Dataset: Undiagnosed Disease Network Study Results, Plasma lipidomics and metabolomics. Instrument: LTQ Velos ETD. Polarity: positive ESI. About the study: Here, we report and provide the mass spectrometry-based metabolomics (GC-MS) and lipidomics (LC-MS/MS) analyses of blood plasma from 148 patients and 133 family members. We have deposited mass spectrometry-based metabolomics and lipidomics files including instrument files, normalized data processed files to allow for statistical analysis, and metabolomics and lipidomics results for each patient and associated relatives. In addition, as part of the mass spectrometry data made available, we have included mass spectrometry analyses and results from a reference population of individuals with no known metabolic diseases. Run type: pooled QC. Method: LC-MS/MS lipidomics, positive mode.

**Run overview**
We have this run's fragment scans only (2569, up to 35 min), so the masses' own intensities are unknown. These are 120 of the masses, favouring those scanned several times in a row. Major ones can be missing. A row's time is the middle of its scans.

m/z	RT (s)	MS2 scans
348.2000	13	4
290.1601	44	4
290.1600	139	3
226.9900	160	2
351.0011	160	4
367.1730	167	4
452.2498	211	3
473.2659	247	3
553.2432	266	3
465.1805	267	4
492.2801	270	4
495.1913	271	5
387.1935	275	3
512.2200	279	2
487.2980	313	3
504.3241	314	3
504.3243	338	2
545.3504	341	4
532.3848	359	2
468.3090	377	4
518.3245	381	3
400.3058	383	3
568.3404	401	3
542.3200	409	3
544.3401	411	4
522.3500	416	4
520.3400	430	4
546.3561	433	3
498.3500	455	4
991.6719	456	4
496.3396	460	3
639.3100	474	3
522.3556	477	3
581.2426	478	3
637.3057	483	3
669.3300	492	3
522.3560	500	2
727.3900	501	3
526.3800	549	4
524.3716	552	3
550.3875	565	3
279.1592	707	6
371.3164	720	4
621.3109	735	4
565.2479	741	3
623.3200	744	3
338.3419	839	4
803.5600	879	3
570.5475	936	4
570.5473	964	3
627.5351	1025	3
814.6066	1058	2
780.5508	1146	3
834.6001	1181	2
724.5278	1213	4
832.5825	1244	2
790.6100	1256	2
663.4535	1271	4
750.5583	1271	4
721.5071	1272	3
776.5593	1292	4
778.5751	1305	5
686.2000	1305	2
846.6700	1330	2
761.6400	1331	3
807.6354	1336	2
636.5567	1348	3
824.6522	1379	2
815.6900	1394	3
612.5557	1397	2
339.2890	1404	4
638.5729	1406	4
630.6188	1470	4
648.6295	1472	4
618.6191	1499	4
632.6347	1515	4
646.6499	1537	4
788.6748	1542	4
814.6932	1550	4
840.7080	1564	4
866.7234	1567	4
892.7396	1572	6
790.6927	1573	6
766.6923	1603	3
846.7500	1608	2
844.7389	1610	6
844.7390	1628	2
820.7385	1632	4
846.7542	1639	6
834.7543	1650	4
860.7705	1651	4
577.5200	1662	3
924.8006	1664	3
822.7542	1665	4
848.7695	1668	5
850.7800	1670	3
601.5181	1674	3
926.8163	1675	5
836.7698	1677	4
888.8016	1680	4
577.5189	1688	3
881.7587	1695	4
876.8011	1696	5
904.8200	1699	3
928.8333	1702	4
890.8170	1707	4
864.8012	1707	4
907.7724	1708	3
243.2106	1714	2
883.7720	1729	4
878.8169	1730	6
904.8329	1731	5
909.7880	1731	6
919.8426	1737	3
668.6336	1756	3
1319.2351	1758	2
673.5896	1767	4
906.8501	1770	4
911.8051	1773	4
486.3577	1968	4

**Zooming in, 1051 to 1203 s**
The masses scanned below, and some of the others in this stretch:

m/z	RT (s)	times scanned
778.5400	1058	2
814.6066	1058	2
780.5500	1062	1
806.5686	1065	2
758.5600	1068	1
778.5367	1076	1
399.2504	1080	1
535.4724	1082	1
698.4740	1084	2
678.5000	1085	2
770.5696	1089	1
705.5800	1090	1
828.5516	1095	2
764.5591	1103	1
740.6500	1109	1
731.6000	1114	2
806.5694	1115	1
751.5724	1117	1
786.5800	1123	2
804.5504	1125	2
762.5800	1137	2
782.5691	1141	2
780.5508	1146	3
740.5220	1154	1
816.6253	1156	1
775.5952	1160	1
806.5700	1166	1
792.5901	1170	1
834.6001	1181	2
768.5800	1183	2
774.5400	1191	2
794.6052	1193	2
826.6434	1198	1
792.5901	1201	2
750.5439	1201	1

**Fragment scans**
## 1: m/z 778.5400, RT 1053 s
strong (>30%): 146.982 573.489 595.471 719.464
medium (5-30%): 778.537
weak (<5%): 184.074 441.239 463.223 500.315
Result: Ion formula probably C42H78NNaO8P+. Likely class: Glycerophospholipids.
Peak assignments:
- 778.537 C42H78NNaO8P+ (precursor)
- 719.464 C39H69NaO8P+
- 146.982 C2H5NaO4P+

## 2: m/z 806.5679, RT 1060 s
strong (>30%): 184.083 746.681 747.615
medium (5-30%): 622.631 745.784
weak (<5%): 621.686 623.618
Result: Ion formula probably C46H81NO8P+. This scan alone may not settle the call. Some main peaks are unassigned, so the spectrum may be mixed.

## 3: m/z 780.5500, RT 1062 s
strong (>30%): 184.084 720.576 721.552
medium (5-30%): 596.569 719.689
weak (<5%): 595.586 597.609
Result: Ion formula probably C44H79NO8P+.

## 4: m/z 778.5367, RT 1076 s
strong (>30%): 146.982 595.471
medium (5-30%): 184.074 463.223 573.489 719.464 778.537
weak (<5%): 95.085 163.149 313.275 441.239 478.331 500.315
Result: Ion formula probably C42H78NNaO8P+. Likely class: Glycerophospholipids.
Peak assignments:
- 778.537 C42H78NNaO8P+ (precursor)
- 719.464 C39H69NaO8P+
- 463.223 C23H37NaO6P+
- 313.275 C19H37O3+
- 146.982 C2H5NaO4P+

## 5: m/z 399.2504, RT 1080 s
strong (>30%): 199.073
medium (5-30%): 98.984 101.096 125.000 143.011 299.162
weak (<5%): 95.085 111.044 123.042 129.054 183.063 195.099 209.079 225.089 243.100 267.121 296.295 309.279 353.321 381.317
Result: Level 3: C18H39O7P | [M+H]+ | Tri(butoxyethyl)phosphate or isomer | CCCCOCCOP(=O)(OCCOCCCC)OCCOCCCC.
Peak assignments:
- 299.162 C12H28O6P+
- 243.100 C8H20O6P+
- 225.089 C8H18O5P+
- 199.073 C6H16O5P+
- 143.011 C2H8O5P+
- 125.000 C2H6O4P+
- 101.096 C6H13O+
- 98.984 H4O4P+

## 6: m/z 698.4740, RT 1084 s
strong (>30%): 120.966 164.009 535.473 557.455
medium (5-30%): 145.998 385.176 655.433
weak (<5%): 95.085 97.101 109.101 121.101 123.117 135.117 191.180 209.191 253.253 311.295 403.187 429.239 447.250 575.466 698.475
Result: C36H70NNaO8P+; most likely C36H70NO8P as [M+Na]+. No structure assigned.
Peak assignments:
- 698.475 C36H70NNaO8P+ (precursor)
- 655.433 C34H65NaO8P+
- 557.455 C34H62NaO4+
- 535.473 C34H63O4+
- 385.176 C17H31NaO6P+
- 209.191 C14H25O+
- 164.009 C2H8NNaO4P+
- 145.998 C2H6NNaO3P+

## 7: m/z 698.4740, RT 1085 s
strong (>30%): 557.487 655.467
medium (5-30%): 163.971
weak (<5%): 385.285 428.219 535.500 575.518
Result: C36H70NNaO8P+; most likely C36H70NO8P as [M+Na]+. No structure assigned. Likely class: Glycerophospholipids. This scan alone may not settle the call.
Peak assignments:
- 655.467 C35H69NaO7P+

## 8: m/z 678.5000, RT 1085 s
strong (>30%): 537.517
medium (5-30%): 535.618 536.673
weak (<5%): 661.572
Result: Ion formula probably C44H69ClNO2+. This scan alone may not settle the call. Some main peaks are unassigned, so the spectrum may be mixed.

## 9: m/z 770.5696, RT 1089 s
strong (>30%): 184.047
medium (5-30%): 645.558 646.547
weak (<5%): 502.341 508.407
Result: Ion formula probably C43H81NO8P+.

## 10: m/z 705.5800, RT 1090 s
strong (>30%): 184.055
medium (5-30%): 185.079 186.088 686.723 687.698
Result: Ion formula probably C40H82O7P+. This scan alone may not settle the call. Some main peaks are unassigned, so the spectrum may be mixed.

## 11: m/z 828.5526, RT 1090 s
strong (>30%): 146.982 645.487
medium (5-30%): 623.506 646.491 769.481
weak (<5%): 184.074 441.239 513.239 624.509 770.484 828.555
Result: C46H80NNaO8P+; most likely C46H80NO8P as [M+Na]+. No structure assigned. Likely class: Glycerophospholipids.
Peak assignments:
- 828.555 C46H80NNaO8P+ (precursor)
- 769.481 C43H71NaO8P+
- 623.506 C41H67O4+
- 513.239 C27H39NaO6P+
- 146.982 C2H5NaO4P+

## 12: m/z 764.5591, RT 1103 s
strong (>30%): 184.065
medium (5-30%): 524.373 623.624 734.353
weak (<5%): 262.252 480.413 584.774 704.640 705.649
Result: Ion formula probably C44H79NO7P+.
Peak assignments:
- 524.373 C26H55NO7P+

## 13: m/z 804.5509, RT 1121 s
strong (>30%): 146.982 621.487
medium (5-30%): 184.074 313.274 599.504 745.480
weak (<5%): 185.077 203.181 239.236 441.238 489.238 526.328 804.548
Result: C44H80NNaO8P+; most likely C44H80NO8P as [M+Na]+. No structure assigned.
Peak assignments:
- 804.548 C44H80NNaO8P+ (precursor)
- 745.480 C41H71NaO8P+
- 489.238 C25H39NaO6P+
- 313.274 C19H37O3+
- 146.982 C2H5NaO4P+

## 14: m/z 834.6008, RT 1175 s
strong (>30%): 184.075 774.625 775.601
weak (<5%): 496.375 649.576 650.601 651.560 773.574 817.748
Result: phosphatidylcholine; PC 40:6; C48H84NO8P; [M+H]+.
Peak assignments:
- 775.601 C47H84O6P+

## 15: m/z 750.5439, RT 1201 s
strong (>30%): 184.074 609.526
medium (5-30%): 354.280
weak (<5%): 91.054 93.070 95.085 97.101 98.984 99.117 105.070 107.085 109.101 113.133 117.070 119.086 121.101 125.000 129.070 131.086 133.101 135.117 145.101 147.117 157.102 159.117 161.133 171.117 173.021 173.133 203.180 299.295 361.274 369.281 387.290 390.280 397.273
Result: Ion formula C43H77NO7P+; adduct and structure open. Likely class: Glycerophospholipids.
Peak assignments:
- 609.526 C41H69O3+
- 354.280 C24H36NO+
- 184.074 C5H15NO4P+
- 131.086 C10H11+
- 119.086 C9H11+
- 93.070 C7H9+
- 91.054 C7H7+

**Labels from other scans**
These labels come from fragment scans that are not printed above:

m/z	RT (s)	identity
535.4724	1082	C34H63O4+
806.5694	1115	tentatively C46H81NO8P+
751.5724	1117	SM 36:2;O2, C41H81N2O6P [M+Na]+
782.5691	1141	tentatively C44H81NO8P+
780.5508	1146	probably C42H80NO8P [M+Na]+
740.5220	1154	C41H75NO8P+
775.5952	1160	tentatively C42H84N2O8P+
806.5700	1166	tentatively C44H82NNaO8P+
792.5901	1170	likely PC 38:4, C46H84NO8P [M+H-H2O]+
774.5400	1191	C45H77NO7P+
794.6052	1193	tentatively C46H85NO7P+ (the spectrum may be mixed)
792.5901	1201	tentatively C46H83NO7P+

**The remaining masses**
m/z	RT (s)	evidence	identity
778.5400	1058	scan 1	tentatively C42H78NNaO8P+
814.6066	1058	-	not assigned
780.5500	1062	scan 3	tentatively C44H79NO8P+
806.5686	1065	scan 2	tentatively C46H81NO8P+ (the spectrum may be mixed)
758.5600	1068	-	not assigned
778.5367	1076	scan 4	tentatively C42H78NNaO8P+
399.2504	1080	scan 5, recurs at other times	tentatively Tri(butoxyethyl)phosphate or an isomer, C18H39O7P [M+H]+, usually a lab contaminant (perhaps background, or a peak's tail)
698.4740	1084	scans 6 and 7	probably C36H70NO8P [M+Na]+
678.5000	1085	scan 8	tentatively C44H69ClNO2+ (the spectrum may be mixed)
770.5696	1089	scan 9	tentatively C43H81NO8P+
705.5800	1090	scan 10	tentatively C40H82O7P+ (the spectrum may be mixed)
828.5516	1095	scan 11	probably C46H80NO8P [M+Na]+
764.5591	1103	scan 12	tentatively C44H79NO7P+
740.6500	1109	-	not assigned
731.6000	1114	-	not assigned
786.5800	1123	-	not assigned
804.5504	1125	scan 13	probably C44H80NO8P [M+Na]+
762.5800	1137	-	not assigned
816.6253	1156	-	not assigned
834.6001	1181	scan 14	PC 40:6, C48H84NO8P [M+H]+
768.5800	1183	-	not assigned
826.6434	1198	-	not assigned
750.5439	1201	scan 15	C43H77NO7P+